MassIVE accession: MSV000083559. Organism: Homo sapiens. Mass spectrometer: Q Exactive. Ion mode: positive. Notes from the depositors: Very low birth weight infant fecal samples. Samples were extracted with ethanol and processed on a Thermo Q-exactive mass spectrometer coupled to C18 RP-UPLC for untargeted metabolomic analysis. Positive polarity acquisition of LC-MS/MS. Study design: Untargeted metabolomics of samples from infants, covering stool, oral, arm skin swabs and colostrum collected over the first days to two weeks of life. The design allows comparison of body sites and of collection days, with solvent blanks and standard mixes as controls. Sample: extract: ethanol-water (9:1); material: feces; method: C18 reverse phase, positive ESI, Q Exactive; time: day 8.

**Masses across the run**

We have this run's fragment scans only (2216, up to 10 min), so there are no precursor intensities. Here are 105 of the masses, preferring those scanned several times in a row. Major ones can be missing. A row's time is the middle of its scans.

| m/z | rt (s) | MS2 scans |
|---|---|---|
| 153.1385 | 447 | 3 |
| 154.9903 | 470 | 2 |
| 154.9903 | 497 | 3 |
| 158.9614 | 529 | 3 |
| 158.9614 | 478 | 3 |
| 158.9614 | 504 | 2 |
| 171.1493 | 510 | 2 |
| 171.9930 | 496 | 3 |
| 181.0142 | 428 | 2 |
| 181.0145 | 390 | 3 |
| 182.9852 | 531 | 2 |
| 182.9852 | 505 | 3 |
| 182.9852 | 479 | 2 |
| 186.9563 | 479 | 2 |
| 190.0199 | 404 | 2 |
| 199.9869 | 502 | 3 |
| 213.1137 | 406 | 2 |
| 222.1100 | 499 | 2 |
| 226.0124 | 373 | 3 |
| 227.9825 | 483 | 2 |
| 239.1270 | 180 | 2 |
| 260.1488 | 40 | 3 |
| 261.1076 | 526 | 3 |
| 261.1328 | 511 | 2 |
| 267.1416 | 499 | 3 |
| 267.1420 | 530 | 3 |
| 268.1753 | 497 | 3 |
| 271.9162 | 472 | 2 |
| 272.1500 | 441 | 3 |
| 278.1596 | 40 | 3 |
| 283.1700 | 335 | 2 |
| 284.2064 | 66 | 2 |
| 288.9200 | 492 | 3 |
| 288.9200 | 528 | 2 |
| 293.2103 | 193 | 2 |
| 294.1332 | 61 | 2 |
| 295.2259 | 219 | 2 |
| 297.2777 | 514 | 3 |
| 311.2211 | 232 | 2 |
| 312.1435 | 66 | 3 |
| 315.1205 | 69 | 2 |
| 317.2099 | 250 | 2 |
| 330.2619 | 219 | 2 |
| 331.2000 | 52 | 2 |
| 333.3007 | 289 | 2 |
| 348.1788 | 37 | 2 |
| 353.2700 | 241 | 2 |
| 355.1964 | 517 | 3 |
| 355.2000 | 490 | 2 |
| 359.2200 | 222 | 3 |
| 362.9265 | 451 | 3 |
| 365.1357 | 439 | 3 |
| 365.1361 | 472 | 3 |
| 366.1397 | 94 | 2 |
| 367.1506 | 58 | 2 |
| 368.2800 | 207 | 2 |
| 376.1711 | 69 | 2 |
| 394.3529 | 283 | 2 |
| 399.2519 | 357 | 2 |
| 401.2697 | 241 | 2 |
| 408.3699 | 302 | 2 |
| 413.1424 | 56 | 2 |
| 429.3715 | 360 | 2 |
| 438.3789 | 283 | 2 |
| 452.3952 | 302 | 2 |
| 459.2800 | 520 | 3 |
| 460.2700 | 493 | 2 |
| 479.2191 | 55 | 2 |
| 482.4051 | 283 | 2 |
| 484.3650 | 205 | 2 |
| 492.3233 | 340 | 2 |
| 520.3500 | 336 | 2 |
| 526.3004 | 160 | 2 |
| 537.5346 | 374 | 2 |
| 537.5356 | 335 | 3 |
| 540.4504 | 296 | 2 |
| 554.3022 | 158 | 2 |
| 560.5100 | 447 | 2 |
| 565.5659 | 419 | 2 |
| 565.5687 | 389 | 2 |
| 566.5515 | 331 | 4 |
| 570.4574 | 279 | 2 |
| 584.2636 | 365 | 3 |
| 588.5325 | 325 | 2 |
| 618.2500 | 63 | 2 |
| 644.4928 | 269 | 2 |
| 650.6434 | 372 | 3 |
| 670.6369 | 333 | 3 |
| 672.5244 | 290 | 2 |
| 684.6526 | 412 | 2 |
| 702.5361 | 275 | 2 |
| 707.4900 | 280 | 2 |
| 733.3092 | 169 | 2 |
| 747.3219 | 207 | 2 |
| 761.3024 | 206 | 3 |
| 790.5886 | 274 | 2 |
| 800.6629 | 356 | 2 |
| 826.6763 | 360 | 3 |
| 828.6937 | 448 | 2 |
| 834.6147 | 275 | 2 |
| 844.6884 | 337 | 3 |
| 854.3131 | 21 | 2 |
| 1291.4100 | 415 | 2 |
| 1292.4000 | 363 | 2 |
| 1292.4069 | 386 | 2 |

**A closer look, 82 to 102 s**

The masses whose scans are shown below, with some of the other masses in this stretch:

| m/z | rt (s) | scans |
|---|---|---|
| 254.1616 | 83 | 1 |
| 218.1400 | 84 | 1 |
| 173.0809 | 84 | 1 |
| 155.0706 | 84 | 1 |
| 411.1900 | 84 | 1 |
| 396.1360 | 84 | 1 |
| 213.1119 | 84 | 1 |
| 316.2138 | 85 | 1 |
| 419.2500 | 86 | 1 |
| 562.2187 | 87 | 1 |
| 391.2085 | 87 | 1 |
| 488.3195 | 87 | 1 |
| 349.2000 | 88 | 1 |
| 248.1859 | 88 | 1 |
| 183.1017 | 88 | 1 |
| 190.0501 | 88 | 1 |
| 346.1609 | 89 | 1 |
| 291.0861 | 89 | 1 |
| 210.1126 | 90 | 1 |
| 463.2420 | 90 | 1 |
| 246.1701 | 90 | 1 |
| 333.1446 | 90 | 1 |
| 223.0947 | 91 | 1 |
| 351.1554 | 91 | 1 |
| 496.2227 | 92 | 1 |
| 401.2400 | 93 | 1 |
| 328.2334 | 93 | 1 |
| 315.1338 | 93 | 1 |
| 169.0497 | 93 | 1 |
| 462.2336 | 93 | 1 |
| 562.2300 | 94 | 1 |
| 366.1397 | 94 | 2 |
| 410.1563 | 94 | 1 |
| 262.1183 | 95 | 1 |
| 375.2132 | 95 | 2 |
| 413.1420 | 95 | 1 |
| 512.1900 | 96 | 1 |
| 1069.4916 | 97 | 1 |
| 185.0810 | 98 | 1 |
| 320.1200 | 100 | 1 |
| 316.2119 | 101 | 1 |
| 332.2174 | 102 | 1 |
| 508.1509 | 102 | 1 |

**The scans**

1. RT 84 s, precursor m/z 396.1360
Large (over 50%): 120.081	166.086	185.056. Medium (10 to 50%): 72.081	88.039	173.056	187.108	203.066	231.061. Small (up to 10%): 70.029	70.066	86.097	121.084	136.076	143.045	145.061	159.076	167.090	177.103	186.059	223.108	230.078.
Fragments with one fitting formula: 120.081 C8H10N+, 88.039 C3H6NO2+, 86.097 C5H12N+, 72.081 C4H10N+, 70.066 C4H8N+, 70.029 C3H4NO+. Often a marker: 120.081 (phenylalanine immonium); isomers are possible.

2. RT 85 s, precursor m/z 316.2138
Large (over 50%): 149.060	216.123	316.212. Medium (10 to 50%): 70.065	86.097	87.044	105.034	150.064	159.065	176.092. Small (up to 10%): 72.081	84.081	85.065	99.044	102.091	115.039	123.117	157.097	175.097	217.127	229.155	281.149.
Likely formula C16H29NO5 ([M+H]+, ion C16H30NO5+). This scan alone may not settle the call.
Peaks:
70.065 C4H8N+
72.081 C4H10N+
84.081 C5H10N+
85.065 C5H9O+
86.097 C5H12N+
87.044 C4H7O2+
99.044 C5H7O2+
102.091 C5H12NO+
105.034 C7H5O+
115.039 C5H7O3+
123.117 C9H15+
149.060 C9H9O2+
159.065 C7H11O4+
175.097 C8H15O4+
176.092 C7H14NO4+
216.123 C10H18NO4+
316.212 C16H30NO5+ precursor
Structure candidates for C16H29NO5 [M+H]+, most likely first:
COC(=O)CCC(=O)OCCN1C(C)(C)CC(O)CC1(C)C 35%
C=C(CC(=O)OC)OOCCN1C(C)(C)CC(O)CC1(C)C 4%
something else 61%

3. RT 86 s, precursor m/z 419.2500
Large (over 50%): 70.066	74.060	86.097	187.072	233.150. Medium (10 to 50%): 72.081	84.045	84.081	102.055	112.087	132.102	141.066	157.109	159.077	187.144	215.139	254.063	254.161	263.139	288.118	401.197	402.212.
Fragments with one fitting formula: 102.055 C4H8NO2+, 86.097 C5H12N+, 84.081 C5H10N+, 84.045 C4H6NO+, 74.060 C3H8NO+, 72.081 C4H10N+, 70.066 C4H8N+. Often a marker: 86.097 (leucine or isoleucine immonium), 84.081 (lysine or pipecolate immonium), 84.045 (glutamate or glutamine fragment); isomers are possible. Ranked ion formulas (unconfirmed): C18H35N4O7+ 0.08.

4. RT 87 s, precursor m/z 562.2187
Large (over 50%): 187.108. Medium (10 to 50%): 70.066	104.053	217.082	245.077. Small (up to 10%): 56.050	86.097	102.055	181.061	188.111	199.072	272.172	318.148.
Likely formula C22H35N5O10S ([M+H]+, ion C22H36N5O10S+). Likely class: Polypeptides.
Peaks:
56.050 C3H6N+
70.066 C4H8N+
104.053 C4H10NS+
181.061 C8H9N2O3+
187.108 C8H15N2O3+
217.082 C8H13N2O5+
245.077 C9H13N2O6+
Structure candidates for C22H35N5O10S [M+H]+, most likely first:
CSCCC(NC(=O)C(CCC(=O)O)NC(=O)C(N)CC(=O)O)C(=O)N1CCCC1C(=O)NC(C)C(=O)O (in silico) 16%
something else 84%

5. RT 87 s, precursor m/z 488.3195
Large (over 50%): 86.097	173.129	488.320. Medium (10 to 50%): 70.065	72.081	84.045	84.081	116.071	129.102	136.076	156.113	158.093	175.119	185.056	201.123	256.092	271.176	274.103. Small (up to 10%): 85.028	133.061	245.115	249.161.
Fragments with one fitting formula: 116.071 C5H10NO2+, 86.097 C5H12N+, 85.028 C4H5O2+, 84.081 C5H10N+, 84.045 C4H6NO+, 72.081 C4H10N+, 70.065 C4H8N+. Often a marker: 86.097 (leucine or isoleucine immonium), 84.081 (lysine or pipecolate immonium), 84.045 (glutamate or glutamine fragment); isomers are possible.

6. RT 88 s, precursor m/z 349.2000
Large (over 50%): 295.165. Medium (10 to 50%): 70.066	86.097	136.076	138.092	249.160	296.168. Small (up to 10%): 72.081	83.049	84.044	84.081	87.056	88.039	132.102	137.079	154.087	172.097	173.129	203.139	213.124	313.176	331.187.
Fragments with one fitting formula: 88.039 C3H6NO2+, 86.097 C5H12N+, 72.081 C4H10N+, 70.066 C4H8N+. Often a marker: 86.097 (leucine or isoleucine immonium); isomers are possible.

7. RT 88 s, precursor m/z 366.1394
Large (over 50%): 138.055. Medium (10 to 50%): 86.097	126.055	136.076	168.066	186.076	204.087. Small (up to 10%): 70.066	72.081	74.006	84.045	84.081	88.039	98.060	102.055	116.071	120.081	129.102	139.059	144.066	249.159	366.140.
[M+H-H2O]+ of C14H25NO11: Gal.beta.1-4GlcNAc, CC(=O)NC1C(O)OC(CO)C(OC2OC(CO)C(O)C(O)C2O)C1O, or an isomer much like it. Likely class: Organooxygen compounds.
Peaks:
70.066 C4H8N+
84.045 C4H6NO+
84.081 C5H10N+
86.097 C5H12N+
116.071 C5H10NO2+
120.081 C8H10N+
126.055 C6H8NO2+
136.076 C8H10NO+
138.055 C7H8NO2+
144.066 C6H10NO3+
168.066 C8H10NO3+
186.076 C8H12NO4+
204.087 C8H14NO5+
366.140 C14H24NO10+ precursor
Structure candidates for C14H25NO11 [M+H-H2O]+, most likely first:
Gal.beta.1-4GlcNAc, CC(=O)NC1C(O)OC(CO)C(OC2OC(CO)C(O)C(O)C2O)C1O 31%
Glycan Lacto-N-biose, CC(=O)NC1C(O)OC(CO)C(O)C1OC1OC(CO)C(O)C(O)C1O 6%
something else 63%

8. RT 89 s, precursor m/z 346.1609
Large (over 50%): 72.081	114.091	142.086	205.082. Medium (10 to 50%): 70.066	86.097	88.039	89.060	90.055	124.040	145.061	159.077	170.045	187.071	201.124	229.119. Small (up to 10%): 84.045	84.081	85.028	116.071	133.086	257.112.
Likely formula C14H23N3O7 ([M+H]+, ion C14H24N3O7+).
Peaks:
70.066 C4H8N+
72.081 C4H10N+
84.045 C4H6NO+
84.081 C5H10N+
85.028 C4H5O2+
86.097 C5H12N+
88.039 C3H6NO2+
89.060 C4H9O2+
90.055 C3H8NO2+
114.091 C6H12NO+
116.071 C5H10NO2+
124.040 C6H6NO2+
133.086 C6H13O3+
142.086 C7H12NO2+
145.061 C5H9N2O3+
159.077 C6H11N2O3+
170.045 C7H8NO4+
187.071 C7H11N2O4+
201.124 C9H17N2O3+
205.082 C7H13N2O5+
229.119 C10H17N2O4+
257.112 C11H17N2O5+ loss of C3H7NO2
Structure candidates for C14H23N3O7 [M+H]+, most likely first:
CC(=O)NC(C(=O)NC(CC(=O)O)C(=O)NC(C)C(=O)O)C(C)C (in silico) 22%
CC(=O)NC(C(=O)NC(C)C(=O)NC(CC(=O)O)C(=O)O)C(C)C 3%
something else 75%

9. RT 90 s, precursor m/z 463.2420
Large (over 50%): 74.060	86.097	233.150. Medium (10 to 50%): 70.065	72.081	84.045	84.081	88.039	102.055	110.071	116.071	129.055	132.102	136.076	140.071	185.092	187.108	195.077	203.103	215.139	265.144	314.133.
Fragments with one fitting formula: 140.071 C7H10NO2+, 116.071 C5H10NO2+, 102.055 C4H8NO2+, 88.039 C3H6NO2+, 86.097 C5H12N+, 84.081 C5H10N+, 84.045 C4H6NO+, 74.060 C3H8NO+, 72.081 C4H10N+, 70.065 C4H8N+. Often a marker: 86.097 (leucine or isoleucine immonium), 84.081 (lysine or pipecolate immonium), 84.045 (glutamate or glutamine fragment); isomers are possible.

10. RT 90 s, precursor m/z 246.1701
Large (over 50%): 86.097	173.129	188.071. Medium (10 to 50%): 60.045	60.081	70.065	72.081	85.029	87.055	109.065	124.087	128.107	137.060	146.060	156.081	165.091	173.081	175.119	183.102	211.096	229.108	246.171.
Best ion formula, uncertain: C12H24NO4+.
Peaks:
60.045 C2H6NO+
60.081 C3H10N+
70.065 C4H8N+
72.081 C4H10N+
85.029 C4H5O2+
86.097 C5H12N+
109.065 C7H9O+
128.107 C7H14NO+
165.091 C10H13O2+
173.081 C8H13O4+ loss of C4H11N
183.102 C10H15O3+
246.171 C12H24NO4+ precursor

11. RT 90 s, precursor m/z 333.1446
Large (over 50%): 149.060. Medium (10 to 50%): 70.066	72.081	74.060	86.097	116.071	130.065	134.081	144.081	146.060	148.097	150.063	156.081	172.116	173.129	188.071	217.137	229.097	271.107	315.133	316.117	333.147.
Best ion formula, uncertain: C17H21N2O5+.
Peaks:
70.066 C4H8N+
72.081 C4H10N+
74.060 C3H8NO+
86.097 C5H12N+
116.071 C5H10NO2+
130.065 C9H8N+
134.081 C5H12NO3+
144.081 C10H10N+
146.060 C9H8NO+
148.097 C6H14NO3+
149.060 C9H9O2+
156.081 C11H10N+
188.071 C11H10NO2+
229.097 C13H13N2O2+
271.107 C15H15N2O3+ loss of C2H6O2
315.133 C17H19N2O4+ loss of H2O
316.117 C17H18NO5+ loss of NH3
333.147 C17H21N2O5+ precursor

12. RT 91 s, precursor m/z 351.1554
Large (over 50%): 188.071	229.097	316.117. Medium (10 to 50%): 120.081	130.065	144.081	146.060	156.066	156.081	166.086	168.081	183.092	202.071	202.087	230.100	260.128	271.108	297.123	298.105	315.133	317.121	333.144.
Likely formula C17H22N2O6 ([M+H]+, ion C17H23N2O6+).
Peaks:
120.081 C8H10N+
130.065 C9H8N+
144.081 C10H10N+
146.060 C9H8NO+
156.066 C7H10NO3+
156.081 C11H10N+
166.086 C9H12NO2+
168.081 C12H10N+
183.092 C12H11N2+
188.071 C11H10NO2+
202.071 C8H12NO5+
202.087 C12H12NO2+
229.097 C13H13N2O2+
260.128 C15H18NO3+ loss of C2H5NO3
271.108 C15H15N2O3+
297.123 C17H17N2O3+ loss of 3 H2O
315.133 C17H19N2O4+ loss of 2 H2O
316.117 C17H18NO5+ loss of H2O + NH3
333.144 C17H21N2O5+ loss of H2O

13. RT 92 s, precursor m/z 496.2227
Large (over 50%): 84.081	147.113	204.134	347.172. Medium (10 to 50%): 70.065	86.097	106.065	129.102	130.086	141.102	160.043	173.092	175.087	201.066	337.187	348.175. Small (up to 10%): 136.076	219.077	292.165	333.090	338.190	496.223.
Likely formula C22H33N5O6S ([M+H]+, ion C22H34N5O6S+).
Peaks:
70.065 C4H8N+
84.081 C5H10N+
86.097 C5H12N+
106.065 C7H8N+
129.102 C6H13N2O+
130.086 C6H12NO2+
136.076 C8H10NO+
141.102 C7H13N2O+
147.113 C6H15N2O2+
160.043 C6H10NO2S+
173.092 C7H13N2O3+
175.087 C10H11N2O+
204.134 C8H18N3O3+
219.077 C11H11N2O3+
292.165 C15H22N3O3+
333.090 C16H17N2O4S+
337.187 C16H25N4O4+
347.172 C17H23N4O4+
496.223 C22H34N5O6S+ precursor
Structure candidates for C22H33N5O6S [M+H]+, most likely first:
CC1(C)SC(C(NC(=O)C(N)c2ccccc2)C(=O)NCCCCC(N)C(=O)O)NC1C(=O)O (in silico) 22%
something else 78%

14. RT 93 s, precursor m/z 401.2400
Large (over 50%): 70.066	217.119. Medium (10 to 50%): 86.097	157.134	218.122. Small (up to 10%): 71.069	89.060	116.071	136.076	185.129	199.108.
Likely formula C18H32N4O6 ([M+H]+, ion C18H33N4O6+).
Peaks:
70.066 C4H8N+
86.097 C5H12N+
157.134 C8H17N2O+
185.129 C9H17N2O2+
199.108 C9H15N2O3+
217.119 C9H17N2O4+

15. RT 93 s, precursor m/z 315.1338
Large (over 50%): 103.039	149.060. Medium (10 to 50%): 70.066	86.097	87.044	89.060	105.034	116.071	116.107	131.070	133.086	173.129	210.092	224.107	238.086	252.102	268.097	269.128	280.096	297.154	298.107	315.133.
The ion is C17H19N2O4+.
Peaks:
70.066 C4H8N+
86.097 C5H12N+
87.044 C4H7O2+
103.039 C4H7O3+
105.034 C7H5O+
116.071 C5H10NO2+
131.070 C6H11O3+
149.060 C9H9O2+
210.092 C14H12NO+
224.107 C15H14NO+ loss of C2H5NO3
238.086 C15H12NO2+ loss of C2H7NO2
252.102 C16H14NO2+ loss of CH5NO2
268.097 C16H14NO3+ loss of CH5NO
269.128 C16H17N2O2+ loss of CH2O2
280.096 C17H14NO3+ loss of H2O + NH3
298.107 C17H16NO4+ loss of NH3
315.133 C17H19N2O4+ precursor

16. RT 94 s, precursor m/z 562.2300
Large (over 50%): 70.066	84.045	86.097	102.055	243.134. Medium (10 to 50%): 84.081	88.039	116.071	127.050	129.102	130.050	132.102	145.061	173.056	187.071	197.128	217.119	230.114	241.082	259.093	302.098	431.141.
Fragments with one fitting formula: 130.050 C5H8NO3+, 116.071 C5H10NO2+, 102.055 C4H8NO2+, 88.039 C3H6NO2+, 86.097 C5H12N+, 84.081 C5H10N+, 84.045 C4H6NO+, 70.066 C4H8N+. Often a marker: 86.097 (leucine or isoleucine immonium), 84.081 (lysine or pipecolate immonium), 84.045 (glutamate or glutamine fragment); isomers are possible.

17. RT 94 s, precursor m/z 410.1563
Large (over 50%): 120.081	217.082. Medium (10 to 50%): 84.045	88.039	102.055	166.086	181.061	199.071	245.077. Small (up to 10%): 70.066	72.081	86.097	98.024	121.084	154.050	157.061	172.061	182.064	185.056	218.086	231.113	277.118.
Tentatively Asp-Glu-Phe, NC(CC(=O)O)C(=O)NC(CCC(=O)O)C(=O)NC(Cc1ccccc1)C(=O)O or a related isomer (C18H23N3O8, [M+H]+).
Peaks:
70.066 C4H8N+
72.081 C4H10N+
84.045 C4H6NO+
86.097 C5H12N+
88.039 C3H6NO2+
98.024 C4H4NO2+
102.055 C4H8NO2+
120.081 C8H10N+
154.050 C7H8NO3+
157.061 C6H9N2O3+
166.086 C9H12NO2+
172.061 C7H10NO4+
181.061 C8H9N2O3+
185.056 C7H9N2O4+
199.071 C8H11N2O4+
217.082 C8H13N2O5+
231.113 C13H15N2O2+
245.077 C9H13N2O6+
277.118 C14H17N2O4+

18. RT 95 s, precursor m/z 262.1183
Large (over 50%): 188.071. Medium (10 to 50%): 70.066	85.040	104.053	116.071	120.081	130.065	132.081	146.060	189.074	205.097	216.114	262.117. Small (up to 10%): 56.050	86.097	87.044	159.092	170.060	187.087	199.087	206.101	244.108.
Tentatively Glycyl-tryptophan, NCC(=O)NC(Cc1c[nH]c2ccccc12)C(=O)O or a related isomer (C13H15N3O3, [M+H]+). Likely class: Carboxylic acids and derivatives.
Peaks:
56.050 C3H6N+
70.066 C4H8N+
85.040 C3H5N2O+
87.044 C4H7O2+
116.071 C5H10NO2+
120.081 C8H10N+
130.065 C9H8N+
132.081 C9H10N+
146.060 C9H8NO+
159.092 C10H11N2+
170.060 C11H8NO+ loss of C2H8N2O2
187.087 C11H11N2O+ loss of C2H5NO2
188.071 C11H10NO2+ loss of C2H6N2O
199.087 C12H11N2O+ loss of CH5NO2
205.097 C11H13N2O2+ loss of C2H3NO
216.114 C12H14N3O+ loss of CH2O2
244.108 C13H14N3O2+ loss of H2O
262.117 C13H16N3O3+ precursor

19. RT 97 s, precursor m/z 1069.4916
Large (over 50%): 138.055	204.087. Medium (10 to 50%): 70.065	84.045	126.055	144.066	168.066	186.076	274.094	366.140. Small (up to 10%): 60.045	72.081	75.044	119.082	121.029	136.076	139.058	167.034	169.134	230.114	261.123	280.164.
Fragments with one fitting formula: 169.134 C9H17N2O+, 144.066 C6H10NO3+, 84.045 C4H6NO+, 72.081 C4H10N+, 70.065 C4H8N+, 60.045 C2H6NO+. Often a marker: 70.065 (proline immonium); isomers are possible.

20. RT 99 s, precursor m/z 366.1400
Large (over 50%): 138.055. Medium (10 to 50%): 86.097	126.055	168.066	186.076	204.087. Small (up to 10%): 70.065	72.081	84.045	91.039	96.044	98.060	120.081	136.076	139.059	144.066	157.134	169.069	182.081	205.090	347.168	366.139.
[M+H-H2O]+ of C14H25NO11: Gal.beta.1-4GlcNAc, CC(=O)NC1C(O)OC(CO)C(OC2OC(CO)C(O)C(O)C2O)C1O, or an isomer much like it. Likely class: Organooxygen compounds.
Peaks:
70.065 C4H8N+
86.097 C5H12N+
98.060 C5H8NO+
126.055 C6H8NO2+
136.076 C8H10NO+
138.055 C7H8NO2+
144.066 C6H10NO3+
168.066 C8H10NO3+
186.076 C8H12NO4+
204.087 C8H14NO5+
366.139 C14H24NO10+ precursor
Structure candidates for C14H25NO11 [M+H-H2O]+, most likely first:
Gal.beta.1-4GlcNAc, CC(=O)NC1C(O)OC(CO)C(OC2OC(CO)C(O)C(O)C2O)C1O 32%
Glycan Lacto-N-biose, CC(=O)NC1C(O)OC(CO)C(O)C1OC1OC(CO)C(O)C(O)C1O 6%
something else 62%

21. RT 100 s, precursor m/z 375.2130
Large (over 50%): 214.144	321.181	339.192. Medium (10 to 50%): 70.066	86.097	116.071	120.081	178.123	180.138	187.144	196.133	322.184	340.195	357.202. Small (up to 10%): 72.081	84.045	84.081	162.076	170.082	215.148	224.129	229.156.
Likely formula C17H30N2O7 ([M+H]+, ion C17H31N2O7+).
Peaks:
70.066 C4H8N+
72.081 C4H10N+
84.045 C4H6NO+
84.081 C5H10N+
86.097 C5H12N+
116.071 C5H10NO2+
120.081 C8H10N+
162.076 C6H12NO4+
170.082 C8H12NO3+
178.123 C11H16NO+
180.138 C11H18NO+
187.144 C9H19N2O2+
196.133 C11H18NO2+
214.144 C11H20NO3+
224.129 C12H18NO3+
229.156 C11H21N2O3+
321.181 C17H25N2O4+ loss of 3 H2O
339.192 C17H27N2O5+ loss of 2 H2O
357.202 C17H29N2O6+ loss of H2O

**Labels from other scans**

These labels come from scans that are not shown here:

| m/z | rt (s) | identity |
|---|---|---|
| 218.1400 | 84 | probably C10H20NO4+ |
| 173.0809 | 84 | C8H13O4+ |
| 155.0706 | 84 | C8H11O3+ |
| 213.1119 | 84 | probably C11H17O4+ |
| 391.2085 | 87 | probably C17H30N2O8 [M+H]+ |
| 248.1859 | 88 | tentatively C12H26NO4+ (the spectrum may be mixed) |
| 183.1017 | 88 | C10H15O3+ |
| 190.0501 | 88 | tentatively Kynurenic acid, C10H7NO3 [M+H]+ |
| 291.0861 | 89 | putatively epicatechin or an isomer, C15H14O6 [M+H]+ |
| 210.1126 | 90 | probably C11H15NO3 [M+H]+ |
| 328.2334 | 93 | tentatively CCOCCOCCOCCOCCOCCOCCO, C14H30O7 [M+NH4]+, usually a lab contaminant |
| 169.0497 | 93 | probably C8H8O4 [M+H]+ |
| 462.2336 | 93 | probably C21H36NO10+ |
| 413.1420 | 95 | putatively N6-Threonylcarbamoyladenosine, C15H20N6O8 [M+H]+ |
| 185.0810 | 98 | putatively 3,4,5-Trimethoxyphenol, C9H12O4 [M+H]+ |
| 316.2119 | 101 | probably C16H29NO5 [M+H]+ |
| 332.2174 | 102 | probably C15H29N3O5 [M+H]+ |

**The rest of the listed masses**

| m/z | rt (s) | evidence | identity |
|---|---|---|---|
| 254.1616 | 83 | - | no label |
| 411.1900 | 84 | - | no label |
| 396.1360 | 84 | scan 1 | no label |
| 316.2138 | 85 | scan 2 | probably C16H29NO5 [M+H]+ |
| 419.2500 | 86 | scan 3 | no label |
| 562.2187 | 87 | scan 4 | probably C22H35N5O10S [M+H]+ |
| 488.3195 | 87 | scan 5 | no label |
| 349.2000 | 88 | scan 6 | no label |
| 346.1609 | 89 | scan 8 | probably C14H23N3O7 [M+H]+ |
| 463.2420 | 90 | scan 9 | no label |
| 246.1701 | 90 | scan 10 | tentatively C12H24NO4+ |
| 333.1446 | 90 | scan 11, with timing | probably [M+H-H2O]+ of the molecule that gives 351.1554 (C17H22N2O6) |
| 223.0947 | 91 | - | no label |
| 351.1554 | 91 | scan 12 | probably C17H22N2O6 [M+H]+ |
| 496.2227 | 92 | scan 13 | probably C22H33N5O6S [M+H]+ |
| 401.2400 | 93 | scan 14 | probably C18H32N4O6 [M+H]+ |
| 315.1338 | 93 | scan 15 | C17H19N2O4+ |
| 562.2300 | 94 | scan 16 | no label |
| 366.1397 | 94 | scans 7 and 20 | Gal.beta.1-4GlcNAc or an isomer, C14H25NO11 [M+H-H2O]+ |
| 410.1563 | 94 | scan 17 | tentatively Asp-Glu-Phe or an isomer, C18H23N3O8 [M+H]+ |
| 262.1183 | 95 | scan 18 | tentatively Glycyl-tryptophan or an isomer, C13H15N3O3 [M+H]+ |
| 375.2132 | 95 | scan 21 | probably C17H30N2O7 [M+H]+ |
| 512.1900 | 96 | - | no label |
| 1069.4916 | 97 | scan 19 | no label |
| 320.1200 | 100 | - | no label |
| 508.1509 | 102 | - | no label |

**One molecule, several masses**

- At 91 s, 2 masses probably come from one molecule, C17H22N2O6: 351.1554 [M+H]+ and 333.1446 [M+H-H2O]+.